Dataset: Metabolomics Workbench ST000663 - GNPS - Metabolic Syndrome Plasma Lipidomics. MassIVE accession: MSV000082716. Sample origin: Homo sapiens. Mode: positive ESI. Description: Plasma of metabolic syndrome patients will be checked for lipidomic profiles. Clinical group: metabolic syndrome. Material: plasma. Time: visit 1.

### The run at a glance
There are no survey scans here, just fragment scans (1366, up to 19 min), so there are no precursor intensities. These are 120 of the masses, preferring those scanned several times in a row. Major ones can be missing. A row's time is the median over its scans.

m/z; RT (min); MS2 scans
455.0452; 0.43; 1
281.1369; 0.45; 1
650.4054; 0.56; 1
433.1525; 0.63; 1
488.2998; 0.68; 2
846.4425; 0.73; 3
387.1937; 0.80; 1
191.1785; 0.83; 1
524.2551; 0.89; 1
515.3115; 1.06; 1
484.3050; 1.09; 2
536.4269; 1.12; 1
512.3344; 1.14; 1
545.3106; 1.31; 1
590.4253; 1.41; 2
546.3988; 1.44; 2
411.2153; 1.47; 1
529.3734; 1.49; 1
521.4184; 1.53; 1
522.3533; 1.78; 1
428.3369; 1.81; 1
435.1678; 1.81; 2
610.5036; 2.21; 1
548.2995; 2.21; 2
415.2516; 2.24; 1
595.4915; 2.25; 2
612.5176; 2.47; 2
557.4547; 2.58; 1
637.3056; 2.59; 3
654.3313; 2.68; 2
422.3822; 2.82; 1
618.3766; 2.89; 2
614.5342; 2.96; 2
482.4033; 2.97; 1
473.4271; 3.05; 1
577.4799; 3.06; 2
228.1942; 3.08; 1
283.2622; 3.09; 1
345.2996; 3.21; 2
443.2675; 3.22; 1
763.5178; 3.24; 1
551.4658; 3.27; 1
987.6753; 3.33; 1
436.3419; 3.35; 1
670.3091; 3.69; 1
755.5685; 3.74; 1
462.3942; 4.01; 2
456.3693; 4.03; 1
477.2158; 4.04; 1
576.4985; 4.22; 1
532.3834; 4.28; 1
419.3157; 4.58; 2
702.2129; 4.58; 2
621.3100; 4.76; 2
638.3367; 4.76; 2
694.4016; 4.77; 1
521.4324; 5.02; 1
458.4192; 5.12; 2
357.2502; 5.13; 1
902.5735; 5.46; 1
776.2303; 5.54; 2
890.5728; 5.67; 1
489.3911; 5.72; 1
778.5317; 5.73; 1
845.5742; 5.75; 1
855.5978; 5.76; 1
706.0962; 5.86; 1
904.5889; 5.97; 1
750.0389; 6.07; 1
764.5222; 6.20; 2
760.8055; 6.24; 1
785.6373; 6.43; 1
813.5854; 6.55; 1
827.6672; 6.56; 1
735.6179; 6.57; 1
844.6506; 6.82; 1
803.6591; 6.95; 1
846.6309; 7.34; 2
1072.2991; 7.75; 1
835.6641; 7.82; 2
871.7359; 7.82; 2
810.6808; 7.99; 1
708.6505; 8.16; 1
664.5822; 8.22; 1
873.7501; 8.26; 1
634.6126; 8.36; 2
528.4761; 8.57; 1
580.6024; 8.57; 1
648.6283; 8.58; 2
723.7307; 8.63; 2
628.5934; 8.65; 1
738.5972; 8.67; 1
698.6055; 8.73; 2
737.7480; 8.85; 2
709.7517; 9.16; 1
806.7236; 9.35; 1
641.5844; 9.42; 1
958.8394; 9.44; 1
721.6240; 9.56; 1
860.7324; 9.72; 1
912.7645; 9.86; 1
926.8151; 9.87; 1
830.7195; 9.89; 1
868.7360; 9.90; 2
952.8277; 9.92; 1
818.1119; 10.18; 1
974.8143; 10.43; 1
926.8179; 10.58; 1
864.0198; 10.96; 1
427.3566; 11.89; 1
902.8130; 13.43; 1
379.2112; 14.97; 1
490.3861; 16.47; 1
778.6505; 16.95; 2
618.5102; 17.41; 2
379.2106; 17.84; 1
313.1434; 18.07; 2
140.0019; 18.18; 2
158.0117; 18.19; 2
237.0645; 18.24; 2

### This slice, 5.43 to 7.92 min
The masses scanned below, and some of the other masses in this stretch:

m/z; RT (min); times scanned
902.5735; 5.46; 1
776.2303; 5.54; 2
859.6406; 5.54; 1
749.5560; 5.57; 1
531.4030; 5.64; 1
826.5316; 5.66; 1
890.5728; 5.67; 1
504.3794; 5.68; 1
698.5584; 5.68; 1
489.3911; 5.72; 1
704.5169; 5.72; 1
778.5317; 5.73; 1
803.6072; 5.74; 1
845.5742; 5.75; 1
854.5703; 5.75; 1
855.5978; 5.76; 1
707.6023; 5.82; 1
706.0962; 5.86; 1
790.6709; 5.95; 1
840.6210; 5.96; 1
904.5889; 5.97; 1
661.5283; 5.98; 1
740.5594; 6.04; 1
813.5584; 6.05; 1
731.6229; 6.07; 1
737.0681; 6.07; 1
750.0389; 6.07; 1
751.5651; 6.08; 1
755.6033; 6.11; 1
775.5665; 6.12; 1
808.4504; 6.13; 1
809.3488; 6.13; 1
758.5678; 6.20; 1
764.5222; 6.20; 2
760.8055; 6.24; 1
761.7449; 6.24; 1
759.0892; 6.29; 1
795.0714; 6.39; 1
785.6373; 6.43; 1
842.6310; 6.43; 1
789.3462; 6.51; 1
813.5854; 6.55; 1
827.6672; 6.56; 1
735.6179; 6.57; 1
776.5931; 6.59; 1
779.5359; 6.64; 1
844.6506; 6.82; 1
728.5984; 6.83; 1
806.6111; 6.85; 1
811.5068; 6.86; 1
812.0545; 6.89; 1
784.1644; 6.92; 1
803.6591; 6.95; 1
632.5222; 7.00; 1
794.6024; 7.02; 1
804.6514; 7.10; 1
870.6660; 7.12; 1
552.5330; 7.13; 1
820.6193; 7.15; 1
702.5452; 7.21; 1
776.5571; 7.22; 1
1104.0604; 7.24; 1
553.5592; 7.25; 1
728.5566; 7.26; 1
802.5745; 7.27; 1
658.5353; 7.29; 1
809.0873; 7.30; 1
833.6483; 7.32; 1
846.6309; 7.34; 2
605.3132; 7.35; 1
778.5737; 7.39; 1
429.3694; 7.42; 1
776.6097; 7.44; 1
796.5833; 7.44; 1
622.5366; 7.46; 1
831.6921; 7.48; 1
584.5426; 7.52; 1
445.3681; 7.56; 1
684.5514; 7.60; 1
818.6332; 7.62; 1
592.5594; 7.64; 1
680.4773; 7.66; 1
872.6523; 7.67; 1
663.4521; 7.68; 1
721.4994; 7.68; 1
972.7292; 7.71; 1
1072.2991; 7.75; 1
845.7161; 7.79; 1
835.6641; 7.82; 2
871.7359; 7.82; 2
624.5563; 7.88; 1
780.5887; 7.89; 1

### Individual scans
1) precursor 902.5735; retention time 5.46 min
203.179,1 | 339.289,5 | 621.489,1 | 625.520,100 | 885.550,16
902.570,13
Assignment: phosphatidylinositol; PI 38:5; C47H81O13P; [M+NH4]+.
Annotated peaks: 339.289 C21H39O3+; 885.550 C47H82O13P+ (loss of NH3); 902.570 precursor

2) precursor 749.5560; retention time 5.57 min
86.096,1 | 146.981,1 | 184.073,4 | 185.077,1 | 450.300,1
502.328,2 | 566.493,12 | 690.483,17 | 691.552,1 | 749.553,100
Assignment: Likely formula C41H79N2O6P ([M+Na]+, ion C41H79N2NaO6P+).
Annotated peaks: 450.300 C22H45NO6P+; 690.483 C38H70NNaO6P+ (loss of C3H9N); 749.553 precursor

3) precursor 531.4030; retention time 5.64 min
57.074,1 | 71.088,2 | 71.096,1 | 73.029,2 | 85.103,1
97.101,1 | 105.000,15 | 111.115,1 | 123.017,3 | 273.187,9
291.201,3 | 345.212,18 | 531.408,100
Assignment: Likely formula C30H58O5S ([M+H]+, ion C30H59O5S+).
Annotated peaks: 73.029 C3H5O2+; 97.101 C7H13+; 105.000 C3H5O2S+; 291.201 C15H31O3S+; 345.212 C18H33O4S+; 531.408 precursor
Chance of each structure for C30H58O5S [M+H]+: 0.14 CCCCCCCCCCCCOC(=O)CCSCCC(=O)OCCCCCCCCCCCCO (in silico); 0.13 Didodecyl 3,3'-sulphinylbispropionate, CCCCCCCCCCCCOC(=O)CC[S+]([O-])CCC(=O)OCCCCCCCCCCCC; 0.08 CCCCCCCCCCCCOC(=O)CCSCCC(=O)OCCCCCCC(O)CCCCC; 0.65 not listed

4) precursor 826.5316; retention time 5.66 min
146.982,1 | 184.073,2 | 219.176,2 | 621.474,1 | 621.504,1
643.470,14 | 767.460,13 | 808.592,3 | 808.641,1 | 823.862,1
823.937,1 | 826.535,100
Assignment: Likely formula C46H78NO8P ([M+Na]+, ion C46H78NNaO8P+).
Annotated peaks: 219.176 C15H23O+; 767.460 C43H69NaO8P+ (loss of C3H9N); 826.535 precursor

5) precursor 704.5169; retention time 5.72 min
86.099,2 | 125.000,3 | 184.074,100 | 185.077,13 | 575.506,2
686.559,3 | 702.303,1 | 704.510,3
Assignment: [M+H]+ of PC 30:1, C38H74NO8P (rule-based lipid annotation).
Annotated peaks: 184.074 C5H15NO4P+

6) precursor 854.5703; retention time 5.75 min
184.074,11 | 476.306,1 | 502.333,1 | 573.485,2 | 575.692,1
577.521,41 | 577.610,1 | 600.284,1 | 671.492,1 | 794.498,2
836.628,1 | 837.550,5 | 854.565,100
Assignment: Level 4: C43H85NO13P+.
Annotated peaks: 184.074 C5H15NO4P+; 577.521 C37H69O4+; 837.550 C43H82O13P+ (loss of NH3)

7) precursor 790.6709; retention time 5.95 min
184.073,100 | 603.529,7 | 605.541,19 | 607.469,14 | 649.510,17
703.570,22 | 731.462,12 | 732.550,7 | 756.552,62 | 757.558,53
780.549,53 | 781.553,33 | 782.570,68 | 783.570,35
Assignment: [M+H]+ of PC O-37:0, C45H92NO7P (rule-based lipid annotation).
Annotated peaks: 184.073 C5H15NO4P+; 607.469 C33H68O7P+

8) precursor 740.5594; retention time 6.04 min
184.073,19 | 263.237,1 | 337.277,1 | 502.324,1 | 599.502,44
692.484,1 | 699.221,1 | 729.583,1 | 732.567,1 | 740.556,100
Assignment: Composition C42H79NO7P+; not identified further.
Annotated peaks: 184.073 C5H15NO4P+; 599.502 C39H67O4+; 740.556 precursor

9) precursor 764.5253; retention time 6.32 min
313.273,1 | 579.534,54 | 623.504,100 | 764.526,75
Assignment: Composition C43H75NO8P+; not identified further.
Annotated peaks: 579.534 C37H71O4+; 623.504 C41H67O4+; 764.526 precursor

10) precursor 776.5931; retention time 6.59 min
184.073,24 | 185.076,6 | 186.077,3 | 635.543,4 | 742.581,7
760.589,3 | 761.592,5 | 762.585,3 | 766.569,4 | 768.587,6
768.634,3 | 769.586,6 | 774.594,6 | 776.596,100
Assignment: Tentatively the lipid PC O-38:5 (C46H84NO7P, [M+H-H2O]+).

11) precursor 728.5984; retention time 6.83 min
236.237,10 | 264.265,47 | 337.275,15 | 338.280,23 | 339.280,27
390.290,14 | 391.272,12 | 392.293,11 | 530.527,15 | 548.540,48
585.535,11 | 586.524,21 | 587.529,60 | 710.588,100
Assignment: Tentative composition C42H82NO8+. Class: Sphingolipids.
Annotated peaks: 236.237 C16H30N+; 337.275 C21H37O3+; 390.290 C28H38O+•; 530.527 C36H68NO+; 548.540 C36H70NO2+; 587.529 C35H71O6+

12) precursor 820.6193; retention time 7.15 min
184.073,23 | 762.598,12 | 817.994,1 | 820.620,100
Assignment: Likely formula C48H86NO7P ([M+H]+, ion C48H87NO7P+).
Annotated peaks: 184.073 C5H15NO4P+; 762.598 C46H83O6P+•; 820.620 precursor

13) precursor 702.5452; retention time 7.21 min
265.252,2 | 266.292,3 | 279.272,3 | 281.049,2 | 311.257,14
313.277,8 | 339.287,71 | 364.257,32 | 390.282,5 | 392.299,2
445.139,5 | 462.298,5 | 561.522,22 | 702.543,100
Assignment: Tentative composition C39H77NO7P+. This scan alone may not settle the call.

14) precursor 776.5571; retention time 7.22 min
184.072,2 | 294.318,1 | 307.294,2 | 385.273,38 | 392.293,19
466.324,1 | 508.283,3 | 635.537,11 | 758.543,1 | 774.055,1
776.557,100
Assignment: Tentatively the lipid PE O-40:7 (C45H78NO7P, [M+H]+).
Annotated peaks: 508.283 C27H43NO6P+; 776.557 precursor

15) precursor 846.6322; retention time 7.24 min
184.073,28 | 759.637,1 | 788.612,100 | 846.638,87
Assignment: Likely formula C50H88NO7P ([M+H]+, ion C50H89NO7P+).
Annotated peaks: 184.073 C5H15NO4P+; 788.612 C48H85O6P+•; 846.638 precursor

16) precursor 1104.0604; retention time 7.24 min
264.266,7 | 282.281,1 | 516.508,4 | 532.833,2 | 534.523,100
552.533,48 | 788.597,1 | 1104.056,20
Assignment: Tentative composition C70H139N2O6+. Some main peaks are unassigned, so the spectrum may be mixed.

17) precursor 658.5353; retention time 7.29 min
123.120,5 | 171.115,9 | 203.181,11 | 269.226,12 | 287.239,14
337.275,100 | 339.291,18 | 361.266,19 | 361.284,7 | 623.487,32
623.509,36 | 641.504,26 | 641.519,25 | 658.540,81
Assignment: Tentative composition C41H72NO5+.
Annotated peaks: 203.181 C15H23+; 269.226 C20H29+; 287.239 C20H31O+; 337.275 C21H37O3+; 339.291 C21H39O3+; 658.540 precursor

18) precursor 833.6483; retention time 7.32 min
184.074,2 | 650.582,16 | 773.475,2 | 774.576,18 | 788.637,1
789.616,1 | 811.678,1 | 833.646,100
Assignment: Probably SM 42:3;O2, C47H91N2O6P, as [M+Na]+.
Annotated peaks: 774.576 C44H82NNaO6P+ (loss of C3H9N); 833.646 precursor

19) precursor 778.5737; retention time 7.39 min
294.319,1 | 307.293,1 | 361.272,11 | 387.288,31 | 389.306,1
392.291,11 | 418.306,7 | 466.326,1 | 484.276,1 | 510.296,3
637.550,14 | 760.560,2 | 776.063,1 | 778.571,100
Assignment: Tentatively the lipid PE O-40:6 (C45H80NO7P, [M+H]+).
Annotated peaks: 361.272 C23H37O3+; 387.288 C25H39O3+; 392.291 C20H43NO4P+; 418.306 C22H45NO4P+; 510.296 C27H45NO6P+; 760.560 C45H79NO6P+ (loss of H2O); 778.571 precursor

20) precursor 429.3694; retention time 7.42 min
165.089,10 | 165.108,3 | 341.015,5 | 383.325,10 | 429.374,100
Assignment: Tentative composition C29H49O2+. This scan alone may not settle the call.

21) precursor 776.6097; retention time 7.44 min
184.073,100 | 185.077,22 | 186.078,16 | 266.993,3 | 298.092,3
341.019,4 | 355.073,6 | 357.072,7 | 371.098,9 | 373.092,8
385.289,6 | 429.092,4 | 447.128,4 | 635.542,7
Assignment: Tentative composition C43H87NO8P+. This scan alone may not settle the call.
Annotated peaks: 184.073 C5H15NO4P+

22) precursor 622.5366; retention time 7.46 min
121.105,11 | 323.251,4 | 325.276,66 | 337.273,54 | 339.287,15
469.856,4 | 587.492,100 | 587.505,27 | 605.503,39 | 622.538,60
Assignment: Tentative composition C38H72NO5+. This scan alone may not settle the call.
Annotated peaks: 325.276 C23H35N+•; 337.273 C21H37O3+; 339.287 C21H39O3+; 587.505 C38H67O4+ (loss of H2O + NH3); 622.538 precursor

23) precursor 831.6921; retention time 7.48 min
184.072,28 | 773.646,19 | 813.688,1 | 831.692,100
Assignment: Likely formula C47H95N2O7P ([M+H]+, ion C47H96N2O7P+). This scan alone may not settle the call.
Annotated peaks: 184.072 C5H15NO4P+; 773.646 C45H90O7P+ (loss of C2H6N2); 831.692 precursor

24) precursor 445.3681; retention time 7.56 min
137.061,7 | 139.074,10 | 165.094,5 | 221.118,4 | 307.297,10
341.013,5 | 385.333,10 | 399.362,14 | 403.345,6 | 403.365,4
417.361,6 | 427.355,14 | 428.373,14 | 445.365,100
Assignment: Tentative composition C29H49O3+. This scan alone may not settle the call.

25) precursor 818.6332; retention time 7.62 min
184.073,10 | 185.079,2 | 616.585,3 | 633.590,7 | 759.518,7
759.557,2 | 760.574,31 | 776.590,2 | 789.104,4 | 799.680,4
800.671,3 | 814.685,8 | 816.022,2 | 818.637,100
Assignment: Tentative composition C47H90NNaO6P+. This ion alone may not settle the call.
Annotated peaks: 760.574 C44H82NaO6P+•; 776.590 C44H84NNaO6P+ (loss of C3H6); 818.637 precursor

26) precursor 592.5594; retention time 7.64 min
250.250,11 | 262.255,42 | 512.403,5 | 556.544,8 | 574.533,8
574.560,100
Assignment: Tentatively the lipid Cer 38:2;O2 (C38H73NO3, [M+H]+).
Annotated peaks: 262.255 C18H32N+; 556.544 C38H70NO+ (loss of 2 H2O); 574.560 C38H72NO2+ (loss of H2O)

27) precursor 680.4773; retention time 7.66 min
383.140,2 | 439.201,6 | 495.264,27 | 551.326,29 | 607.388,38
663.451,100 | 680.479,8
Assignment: [M+NH4]+ of C42H63O4P; probably Tris(2,4-di-tert-butylphenyl)phosphate, CC(C)(C)c1ccc(OP(=O)(Oc2ccc(C(C)(C)C)cc2C(C)(C)C)Oc2ccc(C(C)(C)C)cc2C(C)(C)C)c(C(C)(C)C)c1 or a near isomer. Class: Organic phosphoric acids and derivatives.
Annotated peaks: 439.201 C26H32O4P+; 495.264 C30H40O4P+; 551.326 C34H48O4P+; 607.388 C38H56O4P+ (loss of C4H11N); 663.451 C42H64O4P+ (loss of NH3); 680.479 precursor
Chance of each structure for C42H63O4P [M+NH4]+: 0.39 Tris(2,4-di-tert-butylphenyl)phosphate, CC(C)(C)c1ccc(OP(=O)(Oc2ccc(C(C)(C)C)cc2C(C)(C)C)Oc2ccc(C(C)(C)C)cc2C(C)(C)C)c(C(C)(C)C)c1; 0.04 tris(3,5-ditert-butylphenyl) phosphate, CC(C)(C)c1cc(OP(=O)(Oc2cc(C(C)(C)C)cc(C(C)(C)C)c2)Oc2cc(C(C)(C)C)cc(C(C)(C)C)c2)cc(C(C)(C)C)c1; 0.57 not listed

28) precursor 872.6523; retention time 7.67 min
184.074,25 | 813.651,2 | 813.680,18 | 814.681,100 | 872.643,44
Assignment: Tentative composition C50H92NNaO7P+. Some main peaks are unassigned, so the spectrum may be mixed.

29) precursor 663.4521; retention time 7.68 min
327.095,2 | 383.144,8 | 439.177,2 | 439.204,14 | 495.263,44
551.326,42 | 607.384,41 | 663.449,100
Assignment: Appears at about the same time as scan 27, and together they fit one molecule, C42H63O4P, as [M+NH4]+ there and [M+H]+ here. Putatively Tris(2,4-di-tert-butylphenyl)phosphate (C42H63O4P, [M+H]+): CC(C)(C)c1ccc(OP(=O)(Oc2ccc(C(C)(C)C)cc2C(C)(C)C)Oc2ccc(C(C)(C)C)cc2C(C)(C)C)c(C(C)(C)C)c1.
Annotated peaks: 439.204 C26H32O4P+; 495.263 C30H40O4P+; 551.326 C34H48O4P+; 663.449 precursor

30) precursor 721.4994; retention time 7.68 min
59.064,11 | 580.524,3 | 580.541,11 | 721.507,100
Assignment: Tentative composition C44H70N2O4P+. This ion alone may not settle the call.

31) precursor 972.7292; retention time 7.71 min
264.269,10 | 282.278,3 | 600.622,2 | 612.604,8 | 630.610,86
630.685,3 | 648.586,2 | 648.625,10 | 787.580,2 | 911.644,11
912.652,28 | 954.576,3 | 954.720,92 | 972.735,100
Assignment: Tentatively the lipid Hex2Cer 42:2;O2 (C54H101NO13, [M+H]+).
Annotated peaks: 264.269 C18H34N+; 648.625 C42H82NO3+; 912.652 C51H92O13+•; 954.720 C54H100NO12+ (loss of H2O); 972.735 precursor

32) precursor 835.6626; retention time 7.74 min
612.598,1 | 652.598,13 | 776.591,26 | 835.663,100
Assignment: Probably SM 42:2;O2, C47H93N2O6P, as [M+Na]+.
Annotated peaks: 776.591 C44H84NNaO6P+ (loss of C3H9N); 835.663 precursor

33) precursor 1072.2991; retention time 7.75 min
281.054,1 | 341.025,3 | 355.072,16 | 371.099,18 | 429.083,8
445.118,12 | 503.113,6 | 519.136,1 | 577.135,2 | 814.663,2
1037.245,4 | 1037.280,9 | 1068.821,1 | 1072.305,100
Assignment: Likely siloxane background ion.

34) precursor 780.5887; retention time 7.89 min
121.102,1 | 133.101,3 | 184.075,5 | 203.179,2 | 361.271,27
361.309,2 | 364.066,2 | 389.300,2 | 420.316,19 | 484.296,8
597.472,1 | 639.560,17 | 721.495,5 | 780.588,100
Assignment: Composition C45H83NO7P+; not identified further.
Annotated peaks: 121.102 C9H13+; 133.101 C10H13+; 203.179 C15H23+; 361.309 C24H41O2+; 484.296 C26H45O6P+•; 780.588 precursor

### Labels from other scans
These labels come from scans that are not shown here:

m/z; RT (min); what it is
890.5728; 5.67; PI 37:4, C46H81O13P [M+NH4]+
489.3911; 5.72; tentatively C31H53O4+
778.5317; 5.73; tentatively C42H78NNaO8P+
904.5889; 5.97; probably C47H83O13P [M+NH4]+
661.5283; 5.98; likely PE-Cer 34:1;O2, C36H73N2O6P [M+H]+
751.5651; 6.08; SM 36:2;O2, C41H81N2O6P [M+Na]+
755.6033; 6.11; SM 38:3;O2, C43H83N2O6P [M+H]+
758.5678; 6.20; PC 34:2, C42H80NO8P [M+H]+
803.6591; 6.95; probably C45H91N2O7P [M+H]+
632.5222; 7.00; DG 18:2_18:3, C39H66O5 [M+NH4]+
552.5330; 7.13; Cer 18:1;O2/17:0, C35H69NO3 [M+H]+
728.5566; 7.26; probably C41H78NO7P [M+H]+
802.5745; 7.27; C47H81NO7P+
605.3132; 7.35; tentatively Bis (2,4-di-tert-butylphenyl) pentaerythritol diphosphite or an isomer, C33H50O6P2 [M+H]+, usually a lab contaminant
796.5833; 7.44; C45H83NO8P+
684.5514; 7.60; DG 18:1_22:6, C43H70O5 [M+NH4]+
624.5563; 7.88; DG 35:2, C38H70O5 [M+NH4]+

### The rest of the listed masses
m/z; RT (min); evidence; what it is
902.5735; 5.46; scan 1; PI 38:5, C47H81O13P [M+NH4]+
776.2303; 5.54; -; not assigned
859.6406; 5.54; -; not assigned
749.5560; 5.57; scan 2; probably C41H79N2O6P [M+Na]+
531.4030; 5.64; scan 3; probably C30H58O5S [M+H]+
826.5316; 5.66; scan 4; probably C46H78NO8P [M+Na]+
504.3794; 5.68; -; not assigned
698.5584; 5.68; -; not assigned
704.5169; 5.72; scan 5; PC 30:1, C38H74NO8P [M+H]+
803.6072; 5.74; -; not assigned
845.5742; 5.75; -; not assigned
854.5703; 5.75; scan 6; C43H85NO13P+
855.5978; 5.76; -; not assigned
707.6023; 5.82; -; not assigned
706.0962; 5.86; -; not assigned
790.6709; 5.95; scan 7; PC O-37:0, C45H92NO7P [M+H]+
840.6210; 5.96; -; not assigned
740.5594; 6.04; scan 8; C42H79NO7P+
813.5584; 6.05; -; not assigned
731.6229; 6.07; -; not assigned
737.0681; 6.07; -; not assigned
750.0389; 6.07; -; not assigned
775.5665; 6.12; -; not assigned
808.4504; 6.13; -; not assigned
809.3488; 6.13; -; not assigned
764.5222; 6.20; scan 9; C43H75NO8P+
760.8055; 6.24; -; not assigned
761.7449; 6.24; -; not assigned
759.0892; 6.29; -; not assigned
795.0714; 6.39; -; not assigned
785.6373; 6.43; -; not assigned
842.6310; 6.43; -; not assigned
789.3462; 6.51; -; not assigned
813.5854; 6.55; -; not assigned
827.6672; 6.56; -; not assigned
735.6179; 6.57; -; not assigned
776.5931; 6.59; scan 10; tentatively PC O-38:5, C46H84NO7P [M+H-H2O]+
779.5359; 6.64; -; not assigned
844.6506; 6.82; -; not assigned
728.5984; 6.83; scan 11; tentatively C42H82NO8+
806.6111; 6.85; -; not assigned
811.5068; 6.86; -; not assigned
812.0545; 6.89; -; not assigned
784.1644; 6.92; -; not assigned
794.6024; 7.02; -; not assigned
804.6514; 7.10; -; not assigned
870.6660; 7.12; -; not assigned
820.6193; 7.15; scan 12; probably C48H86NO7P [M+H]+
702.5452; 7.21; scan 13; tentatively C39H77NO7P+
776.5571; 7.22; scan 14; tentatively PE O-40:7, C45H78NO7P [M+H]+
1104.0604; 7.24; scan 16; tentatively C70H139N2O6+ (the spectrum may be mixed)
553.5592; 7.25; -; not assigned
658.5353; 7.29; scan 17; tentatively C41H72NO5+
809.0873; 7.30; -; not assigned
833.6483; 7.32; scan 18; likely SM 42:3;O2, C47H91N2O6P [M+Na]+
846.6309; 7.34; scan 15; probably C50H88NO7P [M+H]+
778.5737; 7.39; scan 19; tentatively PE O-40:6, C45H80NO7P [M+H]+
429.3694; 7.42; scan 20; tentatively C29H49O2+
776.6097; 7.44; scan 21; tentatively C43H87NO8P+
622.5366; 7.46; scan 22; tentatively C38H72NO5+
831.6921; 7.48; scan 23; probably C47H95N2O7P [M+H]+
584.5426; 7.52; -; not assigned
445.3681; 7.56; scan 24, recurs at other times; tentatively C29H49O3+ (perhaps background, or a peak's tail)
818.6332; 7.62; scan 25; tentatively C47H90NNaO6P+
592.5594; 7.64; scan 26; tentatively Cer 38:2;O2, C38H73NO3 [M+H]+
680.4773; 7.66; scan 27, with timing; probably [M+NH4]+ of the molecule that gives 663.4521 (putatively Tris(2,4-di-tert-butylphenyl)phosphate), usually a lab contaminant
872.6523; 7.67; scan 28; tentatively C50H92NNaO7P+ (the spectrum may be mixed)
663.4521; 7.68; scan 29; putatively Tris(2,4-di-tert-butylphenyl)phosphate, C42H63O4P [M+H]+, usually a lab contaminant
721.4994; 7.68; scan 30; tentatively C44H70N2O4P+
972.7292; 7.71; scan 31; tentatively Hex2Cer 42:2;O2, C54H101NO13 [M+H]+
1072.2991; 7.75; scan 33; probably a siloxane background ion
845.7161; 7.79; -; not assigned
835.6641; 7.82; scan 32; likely SM 42:2;O2, C47H93N2O6P [M+Na]+
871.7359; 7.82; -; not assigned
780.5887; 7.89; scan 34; C45H83NO7P+

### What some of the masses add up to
- At 7.68 min, 2 masses probably come from one molecule, putatively Tris(2,4-di-tert-butylphenyl)phosphate (C42H63O4P), usually a lab contaminant: 663.4521 [M+H]+ and 680.4773 [M+NH4]+.